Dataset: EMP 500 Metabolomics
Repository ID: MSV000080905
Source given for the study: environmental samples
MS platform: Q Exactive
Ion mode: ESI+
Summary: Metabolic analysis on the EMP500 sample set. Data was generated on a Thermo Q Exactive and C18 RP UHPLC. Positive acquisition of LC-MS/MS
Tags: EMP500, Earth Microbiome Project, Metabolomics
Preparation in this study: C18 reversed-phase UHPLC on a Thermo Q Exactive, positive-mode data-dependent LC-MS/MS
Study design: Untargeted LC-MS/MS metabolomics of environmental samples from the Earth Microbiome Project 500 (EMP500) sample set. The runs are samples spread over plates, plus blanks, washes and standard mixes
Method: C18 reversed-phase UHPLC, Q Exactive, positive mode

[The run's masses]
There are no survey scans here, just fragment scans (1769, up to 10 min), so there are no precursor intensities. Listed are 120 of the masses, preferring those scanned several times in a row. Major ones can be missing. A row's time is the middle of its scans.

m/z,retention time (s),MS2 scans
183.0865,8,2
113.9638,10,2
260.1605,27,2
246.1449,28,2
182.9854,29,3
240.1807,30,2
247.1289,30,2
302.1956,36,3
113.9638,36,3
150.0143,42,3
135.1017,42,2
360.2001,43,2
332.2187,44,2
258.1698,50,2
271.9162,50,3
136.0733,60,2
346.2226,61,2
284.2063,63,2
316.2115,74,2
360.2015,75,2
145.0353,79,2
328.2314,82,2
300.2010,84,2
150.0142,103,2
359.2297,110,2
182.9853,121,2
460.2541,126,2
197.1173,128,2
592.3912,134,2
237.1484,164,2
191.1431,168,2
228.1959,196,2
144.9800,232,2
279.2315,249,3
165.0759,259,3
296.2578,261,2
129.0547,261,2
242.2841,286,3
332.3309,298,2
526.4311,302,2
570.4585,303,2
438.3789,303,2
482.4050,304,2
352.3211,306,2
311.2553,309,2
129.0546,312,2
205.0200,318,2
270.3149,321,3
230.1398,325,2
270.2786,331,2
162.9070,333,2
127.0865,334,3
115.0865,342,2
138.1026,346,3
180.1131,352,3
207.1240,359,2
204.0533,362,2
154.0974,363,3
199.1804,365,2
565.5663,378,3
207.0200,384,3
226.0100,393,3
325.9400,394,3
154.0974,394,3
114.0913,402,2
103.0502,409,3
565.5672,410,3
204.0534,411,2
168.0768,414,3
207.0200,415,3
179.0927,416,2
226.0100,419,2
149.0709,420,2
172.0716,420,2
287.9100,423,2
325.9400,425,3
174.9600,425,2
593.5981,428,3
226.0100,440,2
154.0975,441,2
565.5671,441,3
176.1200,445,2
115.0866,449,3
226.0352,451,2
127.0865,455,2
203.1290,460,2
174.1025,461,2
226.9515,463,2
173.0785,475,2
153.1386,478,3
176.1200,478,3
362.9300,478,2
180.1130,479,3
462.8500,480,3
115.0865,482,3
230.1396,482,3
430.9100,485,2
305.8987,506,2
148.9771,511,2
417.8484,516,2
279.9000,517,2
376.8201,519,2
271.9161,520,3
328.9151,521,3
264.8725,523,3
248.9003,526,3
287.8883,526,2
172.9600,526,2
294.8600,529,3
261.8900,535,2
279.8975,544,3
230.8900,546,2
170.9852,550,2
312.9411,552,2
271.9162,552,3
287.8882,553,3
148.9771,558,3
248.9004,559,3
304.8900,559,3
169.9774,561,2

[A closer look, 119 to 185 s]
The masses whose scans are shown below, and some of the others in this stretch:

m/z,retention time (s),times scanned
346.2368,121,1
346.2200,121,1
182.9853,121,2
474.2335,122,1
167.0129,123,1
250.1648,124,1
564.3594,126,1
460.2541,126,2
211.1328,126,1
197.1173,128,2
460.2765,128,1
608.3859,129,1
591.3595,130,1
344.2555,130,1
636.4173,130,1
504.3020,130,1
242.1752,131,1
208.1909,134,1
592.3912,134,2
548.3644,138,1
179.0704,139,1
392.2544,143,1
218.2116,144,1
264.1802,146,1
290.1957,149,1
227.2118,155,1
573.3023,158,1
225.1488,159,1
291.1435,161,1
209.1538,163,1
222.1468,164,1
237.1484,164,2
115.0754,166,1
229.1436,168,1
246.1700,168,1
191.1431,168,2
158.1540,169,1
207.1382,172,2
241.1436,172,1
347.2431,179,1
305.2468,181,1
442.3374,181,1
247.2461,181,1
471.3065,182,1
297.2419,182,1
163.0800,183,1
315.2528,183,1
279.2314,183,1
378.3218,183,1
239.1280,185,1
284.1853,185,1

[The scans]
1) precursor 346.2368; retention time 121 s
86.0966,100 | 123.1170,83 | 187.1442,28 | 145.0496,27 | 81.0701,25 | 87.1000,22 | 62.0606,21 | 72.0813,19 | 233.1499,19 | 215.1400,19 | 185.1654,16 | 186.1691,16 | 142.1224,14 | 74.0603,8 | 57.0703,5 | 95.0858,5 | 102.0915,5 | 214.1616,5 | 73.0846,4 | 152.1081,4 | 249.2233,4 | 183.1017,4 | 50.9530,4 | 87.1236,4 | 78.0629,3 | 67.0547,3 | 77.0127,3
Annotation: Best ion formula, uncertain: C21H32NO3+. This scan alone may not settle the call. Confidence 0.78.
Annotated peaks: 57.0703 C4H9+; 62.0606 C2H8NO+; 72.0813 C4H10N+; 74.0603 C3H8NO+; 81.0701 C6H9+; 86.0966 C5H12N+; 95.0858 C7H11+; 102.0915 C5H12NO+; 123.1170 C9H15+; 142.1224 C8H16NO+; 152.1081 C9H14NO+

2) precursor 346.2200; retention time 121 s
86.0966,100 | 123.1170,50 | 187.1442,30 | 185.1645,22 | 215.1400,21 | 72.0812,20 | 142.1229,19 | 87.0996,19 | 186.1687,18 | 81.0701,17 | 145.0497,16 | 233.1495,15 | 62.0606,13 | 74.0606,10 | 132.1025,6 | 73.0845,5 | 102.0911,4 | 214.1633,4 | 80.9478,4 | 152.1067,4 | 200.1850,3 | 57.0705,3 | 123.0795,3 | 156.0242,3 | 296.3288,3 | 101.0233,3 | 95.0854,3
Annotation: Fragments with one fitting formula: 142.1229 C8H16NO+, 132.1025 C6H14NO2+, 123.1170 C9H15+, 86.0966 C5H12N+, 81.0701 C6H9+, 74.0606 C3H8NO+, 72.0812 C4H10N+, 62.0606 C2H8NO+. Often a marker: 86.0966 (leucine or isoleucine immonium); isomers are possible. No formula scored well. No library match.

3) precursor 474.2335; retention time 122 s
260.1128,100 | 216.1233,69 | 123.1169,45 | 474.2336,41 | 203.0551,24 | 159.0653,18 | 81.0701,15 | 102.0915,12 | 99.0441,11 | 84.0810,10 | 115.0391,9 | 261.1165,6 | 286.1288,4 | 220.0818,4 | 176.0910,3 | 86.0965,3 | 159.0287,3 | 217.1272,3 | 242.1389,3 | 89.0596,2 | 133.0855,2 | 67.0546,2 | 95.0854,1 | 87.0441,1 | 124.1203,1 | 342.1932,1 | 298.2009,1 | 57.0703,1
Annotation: Best ion formula, uncertain: C22H36NO10+. Confidence 0.70.
Annotated peaks: 81.0701 C6H9+; 84.0810 C5H10N+; 99.0441 C5H7O2+; 102.0915 C5H12NO+; 115.0391 C5H7O3+; 123.1169 C9H15+; 159.0653 C7H11O4+; 203.0551 C8H11O6+; 216.1233 C10H18NO4+; 220.0818 C8H14NO6+; 260.1128 C11H18NO6+; 286.1288 C13H20NO6+; 474.2336 C22H36NO10+ precursor

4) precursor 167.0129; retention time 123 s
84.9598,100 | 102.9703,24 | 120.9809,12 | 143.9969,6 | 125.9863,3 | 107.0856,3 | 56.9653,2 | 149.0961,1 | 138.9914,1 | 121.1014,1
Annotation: Reads as inorganic or metal-containing ion. Confidence 0.80.

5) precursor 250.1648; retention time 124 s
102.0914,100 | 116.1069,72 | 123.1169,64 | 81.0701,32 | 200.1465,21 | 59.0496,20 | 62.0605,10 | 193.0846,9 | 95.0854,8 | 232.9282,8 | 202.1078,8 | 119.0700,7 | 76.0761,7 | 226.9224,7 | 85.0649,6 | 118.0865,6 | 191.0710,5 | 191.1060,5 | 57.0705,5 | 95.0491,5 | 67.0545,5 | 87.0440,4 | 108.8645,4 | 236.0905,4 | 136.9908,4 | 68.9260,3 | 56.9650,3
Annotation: Best ion formula, uncertain: C11H24NO5+. Confidence 0.83.
Annotated peaks: 57.0705 C4H9+; 59.0496 C3H7O+; 67.0545 C5H7+; 81.0701 C6H9+; 85.0649 C5H9O+; 87.0440 C4H7O2+; 95.0491 C6H7O+; 95.0854 C7H11+; 119.0700 C5H11O3+; 123.1169 C9H15+; 202.1078 C9H16NO4+

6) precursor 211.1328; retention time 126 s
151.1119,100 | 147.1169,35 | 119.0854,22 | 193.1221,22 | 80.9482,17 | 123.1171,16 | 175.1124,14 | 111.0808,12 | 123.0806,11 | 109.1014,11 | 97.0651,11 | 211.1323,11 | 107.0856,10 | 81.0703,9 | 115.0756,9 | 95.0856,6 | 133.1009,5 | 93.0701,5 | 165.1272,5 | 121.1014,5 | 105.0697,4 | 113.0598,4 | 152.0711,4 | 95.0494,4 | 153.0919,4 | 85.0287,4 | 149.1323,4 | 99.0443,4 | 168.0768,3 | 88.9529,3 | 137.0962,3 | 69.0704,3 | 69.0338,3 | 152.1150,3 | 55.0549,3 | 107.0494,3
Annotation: Level 3: related to the [M+H]+ ion of Methyl jasmonate, CCC=CCC1C(=O)CCC1CC(=O)OC, with -CH2 (-14.0157 Da). (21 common, 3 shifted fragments) Ion C12H19O3+, neutral C12H18O3. The link is tentative.
Annotated peaks: 55.0549 C4H7+; 69.0338 C4H5O+; 69.0704 C5H9+; 81.0703 C6H9+; 93.0701 C7H9+; 95.0494 C6H7O+; 95.0856 C7H11+; 97.0651 C6H9O+; 105.0697 C8H9+; 107.0856 C8H11+; 109.1014 C8H13+; 111.0808 C7H11O+; 119.0854 C9H11+ (loss of C3H8O3); 121.1014 C9H13+ (loss of C3H6O3); 123.0806 C8H11O+ (loss of C4H8O2); 123.1171 C9H15+ (loss of C3H4O3); 133.1009 C10H13+ (loss of C2H6O3); 137.0962 C9H13O+ (loss of C3H6O2); 147.1169 C11H15+ (loss of CH2O2 + H2O); 149.1323 C11H17+ (loss of CH2O3); 151.1119 C10H15O+ (loss of C2H4O2); 165.1272 C11H17O+ (loss of CH2O2); 175.1124 C12H15O+ (loss of 2 H2O); 193.1221 C12H17O2+ (loss of H2O); 211.1323 C12H19O3+ precursor

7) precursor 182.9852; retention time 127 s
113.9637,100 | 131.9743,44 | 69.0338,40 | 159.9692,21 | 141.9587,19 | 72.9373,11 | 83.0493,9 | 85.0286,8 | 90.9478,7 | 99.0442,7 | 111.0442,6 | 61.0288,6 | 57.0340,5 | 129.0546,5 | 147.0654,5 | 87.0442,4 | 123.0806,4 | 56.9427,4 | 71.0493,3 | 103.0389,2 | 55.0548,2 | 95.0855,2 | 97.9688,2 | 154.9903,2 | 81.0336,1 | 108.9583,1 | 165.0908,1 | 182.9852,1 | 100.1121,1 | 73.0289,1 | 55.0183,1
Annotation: Reads as inorganic or metal-containing ion. Confidence 0.80.

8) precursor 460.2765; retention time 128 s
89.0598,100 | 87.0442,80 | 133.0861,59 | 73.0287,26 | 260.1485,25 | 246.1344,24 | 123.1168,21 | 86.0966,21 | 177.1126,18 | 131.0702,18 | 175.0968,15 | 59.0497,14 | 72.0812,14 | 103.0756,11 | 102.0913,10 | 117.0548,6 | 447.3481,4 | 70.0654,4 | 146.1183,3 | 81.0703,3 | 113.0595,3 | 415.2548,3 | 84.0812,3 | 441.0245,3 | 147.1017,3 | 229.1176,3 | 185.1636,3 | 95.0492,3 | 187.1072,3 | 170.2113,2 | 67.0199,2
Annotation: Best ion formula, uncertain: C19H42NO11+. Confidence 0.81.
Annotated peaks: 59.0497 C3H7O+; 73.0287 C3H5O2+; 87.0442 C4H7O2+; 89.0598 C4H9O2+; 103.0756 C5H11O2+; 117.0548 C5H9O3+; 123.1168 C9H15+; 131.0702 C6H11O3+; 133.0861 C6H13O3+; 175.0968 C8H15O4+; 177.1126 C8H17O4+; 246.1344 C11H20NO5+

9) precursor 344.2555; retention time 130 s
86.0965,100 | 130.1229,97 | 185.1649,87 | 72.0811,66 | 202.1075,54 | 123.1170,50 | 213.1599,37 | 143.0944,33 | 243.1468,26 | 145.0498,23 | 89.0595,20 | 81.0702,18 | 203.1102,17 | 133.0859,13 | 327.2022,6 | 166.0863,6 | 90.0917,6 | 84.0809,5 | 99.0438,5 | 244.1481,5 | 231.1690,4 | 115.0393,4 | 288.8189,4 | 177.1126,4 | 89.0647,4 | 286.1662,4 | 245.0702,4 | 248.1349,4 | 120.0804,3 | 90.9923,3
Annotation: C17H34N3O4+; most likely C17H33N3O4 as [M+H]+. No structure assigned. Confidence 0.96. Class: Polypeptides.
Annotated peaks: 72.0811 C4H10N+; 81.0702 C6H9+; 84.0809 C5H10N+; 86.0965 C5H12N+; 90.0917 C4H12NO+; 99.0438 C5H7O2+; 115.0393 C5H7O3+; 123.1170 C9H15+; 130.1229 C7H16NO+; 145.0498 C6H9O4+; 166.0863 C9H12NO2+; 185.1649 C10H21N2O+; 202.1075 C9H16NO4+; 213.1599 C11H21N2O2+

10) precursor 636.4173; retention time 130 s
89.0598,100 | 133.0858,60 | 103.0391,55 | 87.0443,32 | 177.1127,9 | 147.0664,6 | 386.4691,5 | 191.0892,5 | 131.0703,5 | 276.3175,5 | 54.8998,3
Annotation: C28H62NO14+; most likely C28H58O14 as [M+NH4]+. No structure assigned. Confidence 0.90.
Possible structures for C28H58O14 [M+NH4]+ (probability): CCOCCOCCOCCOCCOCCOCCOCCOCCOCCOCCOCCOCCOCCO, p=19%; OCCOCCOCCOCCOCCOCCOCCCCOCCOCCOCCOCCOCCOCCO (in silico), p=13%; other, p=68%
Annotated peaks: 87.0443 C4H7O2+; 89.0598 C4H9O2+; 103.0391 C4H7O3+; 131.0703 C6H11O3+; 133.0858 C6H13O3+; 177.1127 C8H17O4+

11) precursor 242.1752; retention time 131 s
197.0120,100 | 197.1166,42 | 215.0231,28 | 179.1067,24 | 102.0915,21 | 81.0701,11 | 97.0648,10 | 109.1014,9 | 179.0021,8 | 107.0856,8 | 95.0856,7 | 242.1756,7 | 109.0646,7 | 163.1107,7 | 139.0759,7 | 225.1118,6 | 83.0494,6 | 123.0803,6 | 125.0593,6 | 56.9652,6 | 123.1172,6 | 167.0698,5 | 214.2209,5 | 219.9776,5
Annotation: The ion is C13H24NO3+.

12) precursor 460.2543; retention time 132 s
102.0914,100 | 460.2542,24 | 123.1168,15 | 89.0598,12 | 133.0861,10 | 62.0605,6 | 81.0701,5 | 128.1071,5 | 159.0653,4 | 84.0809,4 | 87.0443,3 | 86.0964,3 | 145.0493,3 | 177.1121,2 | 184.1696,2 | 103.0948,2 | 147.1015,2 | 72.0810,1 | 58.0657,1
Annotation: Best ion formula, uncertain: C22H38NO9+. This scan alone may not settle the call. Confidence 0.80.
Annotated peaks: 62.0605 C2H8NO+; 81.0701 C6H9+; 89.0598 C4H9O2+; 102.0914 C5H12NO+; 123.1168 C9H15+; 128.1071 C7H14NO+; 133.0861 C6H13O3+; 460.2542 C22H38NO9+ precursor

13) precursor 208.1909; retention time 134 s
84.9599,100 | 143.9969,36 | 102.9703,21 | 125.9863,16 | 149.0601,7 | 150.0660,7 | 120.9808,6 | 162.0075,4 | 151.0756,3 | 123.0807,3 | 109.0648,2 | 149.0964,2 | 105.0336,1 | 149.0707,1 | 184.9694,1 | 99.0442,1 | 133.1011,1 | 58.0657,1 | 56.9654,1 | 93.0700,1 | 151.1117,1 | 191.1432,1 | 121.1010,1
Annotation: Best ion formula, uncertain: C10H26NO3+. The call may need more than this one scan. Some main peaks are unassigned, so the spectrum may be mixed.

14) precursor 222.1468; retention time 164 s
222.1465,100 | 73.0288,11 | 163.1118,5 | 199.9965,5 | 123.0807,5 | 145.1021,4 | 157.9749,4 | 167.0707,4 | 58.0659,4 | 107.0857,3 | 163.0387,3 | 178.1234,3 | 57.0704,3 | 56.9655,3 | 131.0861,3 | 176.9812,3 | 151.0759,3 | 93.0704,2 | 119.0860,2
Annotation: The ion is C11H21NNaO2+. Another ion of the same compound would help confirm this. Confidence 0.90.
Annotated peaks: 57.0704 C4H9+; 58.0659 C3H8N+; 73.0288 C3H5O2+; 93.0704 C7H9+; 107.0857 C8H11+; 119.0860 C9H11+; 123.0807 C8H11O+; 131.0861 C10H11+; 145.1021 C11H13+; 163.1118 C11H15O+; 222.1465 C11H21NNaO2+ precursor

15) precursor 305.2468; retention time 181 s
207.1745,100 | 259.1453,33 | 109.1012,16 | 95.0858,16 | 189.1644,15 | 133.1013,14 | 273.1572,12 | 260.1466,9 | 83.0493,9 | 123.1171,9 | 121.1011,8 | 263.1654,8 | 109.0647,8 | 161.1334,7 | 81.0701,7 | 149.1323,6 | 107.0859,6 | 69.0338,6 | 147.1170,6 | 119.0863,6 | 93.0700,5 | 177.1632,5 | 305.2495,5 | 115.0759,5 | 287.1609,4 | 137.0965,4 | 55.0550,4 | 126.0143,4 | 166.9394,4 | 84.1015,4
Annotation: Best ion formula, uncertain: C20H33O2+. Confidence 0.84.
Annotated peaks: 55.0550 C4H7+; 69.0338 C4H5O+; 81.0701 C6H9+; 83.0493 C5H7O+; 93.0700 C7H9+; 95.0858 C7H11+; 107.0859 C8H11+; 109.0647 C7H9O+; 109.1012 C8H13+; 115.0759 C6H11O2+; 119.0863 C9H11+; 121.1011 C9H13+; 123.1171 C9H15+; 133.1013 C10H13+; 137.0965 C9H13O+; 147.1170 C11H15+; 149.1323 C11H17+; 161.1334 C12H17+; 177.1632 C13H21+; 189.1644 C14H21+; 207.1745 C14H23O+ (loss of C6H10O); 305.2495 C20H33O2+ precursor

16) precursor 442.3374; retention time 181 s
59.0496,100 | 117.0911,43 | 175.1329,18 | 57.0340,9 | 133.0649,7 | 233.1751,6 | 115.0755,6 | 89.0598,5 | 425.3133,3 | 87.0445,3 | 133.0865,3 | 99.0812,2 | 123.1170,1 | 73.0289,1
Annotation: [M+NH4]+ of C21H44O8, probably PPG (7), CC(O)COC(C)COC(C)COC(C)COC(C)COC(C)COC(C)CO. Confidence 0.86.
Possible structures for C21H44O8 [M+NH4]+ (probability): PPG (7), CC(O)COC(C)COC(C)COC(C)COC(C)COC(C)COC(C)CO, p=86%; CC(O)COCC(C)OCC(C)OCC(C)OCC(C)OCC(C)OCC(C)O, p=3%; other, p=11%
Annotated peaks: 57.0340 C3H5O+; 59.0496 C3H7O+; 89.0598 C4H9O2+ from *COC(C)CO; 115.0755 C6H11O2+; 117.0911 C6H13O2+; 133.0649 C9H9O+; 175.1329 C9H19O3+; 233.1751 C12H25O4+

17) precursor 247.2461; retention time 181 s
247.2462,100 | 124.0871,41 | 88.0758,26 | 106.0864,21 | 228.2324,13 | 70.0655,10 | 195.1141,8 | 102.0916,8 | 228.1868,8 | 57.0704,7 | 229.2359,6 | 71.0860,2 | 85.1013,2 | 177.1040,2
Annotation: The ion is C14H32NO2+. The selected precursor is its M+1 isotope peak. Confidence 0.95.

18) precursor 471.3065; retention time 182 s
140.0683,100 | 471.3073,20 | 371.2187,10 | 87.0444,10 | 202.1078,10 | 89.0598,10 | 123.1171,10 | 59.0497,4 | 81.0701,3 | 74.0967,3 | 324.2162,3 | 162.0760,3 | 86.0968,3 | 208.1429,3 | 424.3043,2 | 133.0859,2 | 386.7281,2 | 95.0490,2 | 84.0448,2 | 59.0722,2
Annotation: Best ion formula, uncertain: C24H43N2O7+. This scan alone may not settle the call. Some main peaks are unassigned, so the spectrum may be mixed.

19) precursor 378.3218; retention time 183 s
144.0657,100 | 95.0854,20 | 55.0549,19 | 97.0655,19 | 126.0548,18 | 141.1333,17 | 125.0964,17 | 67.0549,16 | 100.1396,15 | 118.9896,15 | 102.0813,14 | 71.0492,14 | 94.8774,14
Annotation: Best ion formula, uncertain: C20H44NO5+. This scan alone may not settle the call. Confidence 0.76.
Annotated peaks: 55.0549 C4H7+; 67.0549 C5H7+; 71.0492 C4H7O+; 95.0854 C7H11+; 97.0655 C6H9O+; 125.0964 C8H13O+

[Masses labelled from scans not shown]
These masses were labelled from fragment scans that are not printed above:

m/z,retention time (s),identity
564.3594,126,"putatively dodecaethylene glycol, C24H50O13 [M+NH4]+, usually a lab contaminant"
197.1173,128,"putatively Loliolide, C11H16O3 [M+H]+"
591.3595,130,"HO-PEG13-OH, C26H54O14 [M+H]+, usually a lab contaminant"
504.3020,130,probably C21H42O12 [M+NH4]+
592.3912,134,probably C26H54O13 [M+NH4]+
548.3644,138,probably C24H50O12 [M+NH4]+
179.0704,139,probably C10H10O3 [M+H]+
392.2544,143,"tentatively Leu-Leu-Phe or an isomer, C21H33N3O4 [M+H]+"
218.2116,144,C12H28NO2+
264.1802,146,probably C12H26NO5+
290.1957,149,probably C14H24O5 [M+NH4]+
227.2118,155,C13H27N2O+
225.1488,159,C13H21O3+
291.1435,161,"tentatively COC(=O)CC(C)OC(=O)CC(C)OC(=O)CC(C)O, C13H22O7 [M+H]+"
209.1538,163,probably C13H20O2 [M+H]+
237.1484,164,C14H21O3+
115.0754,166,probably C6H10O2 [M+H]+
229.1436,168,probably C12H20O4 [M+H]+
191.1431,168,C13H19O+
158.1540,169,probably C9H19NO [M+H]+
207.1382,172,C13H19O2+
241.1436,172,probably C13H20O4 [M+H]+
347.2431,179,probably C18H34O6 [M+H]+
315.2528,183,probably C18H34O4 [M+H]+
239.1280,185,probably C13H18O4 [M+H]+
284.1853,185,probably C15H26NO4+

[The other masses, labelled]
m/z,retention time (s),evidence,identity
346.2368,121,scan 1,tentatively C21H32NO3+
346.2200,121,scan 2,unassigned
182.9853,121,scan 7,probably an inorganic or metal-containing ion
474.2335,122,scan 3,tentatively C22H36NO10+
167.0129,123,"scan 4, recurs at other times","probably an inorganic or metal-containing ion (perhaps background, or a peak's tail)"
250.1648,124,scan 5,tentatively C11H24NO5+
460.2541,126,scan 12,tentatively C22H38NO9+
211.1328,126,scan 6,probably C12H18O3 [M+H]+
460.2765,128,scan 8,tentatively C19H42NO11+
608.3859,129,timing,"probably [M+NH4]+ of the molecule that gives 591.3595 (HO-PEG13-OH), usually a lab contaminant"
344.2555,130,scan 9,probably C17H33N3O4 [M+H]+
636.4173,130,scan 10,probably C28H58O14 [M+NH4]+
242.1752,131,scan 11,probably C13H24NO3+
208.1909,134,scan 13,tentatively C10H26NO3+ (the spectrum may be mixed)
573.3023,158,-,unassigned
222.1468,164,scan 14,probably C11H21NNaO2+
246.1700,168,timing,probably [M+NH4]+ of the molecule that gives 229.1436 (C12H20O4)
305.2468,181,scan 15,tentatively C20H33O2+
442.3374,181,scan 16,"likely PPG (7), C21H44O8 [M+NH4]+, usually a lab contaminant"
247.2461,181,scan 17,perhaps an isotope peak of C14H32NO2+
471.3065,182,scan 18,tentatively C24H43N2O7+ (the spectrum may be mixed)
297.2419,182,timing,probably [M+H-H2O]+ of the molecule that gives 315.2528 (C18H34O4)
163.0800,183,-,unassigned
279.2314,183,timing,probably [M+H-2H2O]+ of the molecule that gives 315.2528 (C18H34O4)
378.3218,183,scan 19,tentatively C20H44NO5+

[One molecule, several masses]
- At 130 s, 2 masses probably come from one molecule, HO-PEG13-OH (C26H54O14), usually a lab contaminant: 591.3595 [M+H]+ and 608.3859 [M+NH4]+.
- At 168 s, 2 masses probably come from one molecule, C12H20O4: 229.1436 [M+H]+ and 246.1700 [M+NH4]+.
- At 183 s, 3 masses probably come from one molecule, C18H34O4: 315.2528 [M+H]+, 297.2419 [M+H-H2O]+ and 279.2314 [M+H-2H2O]+.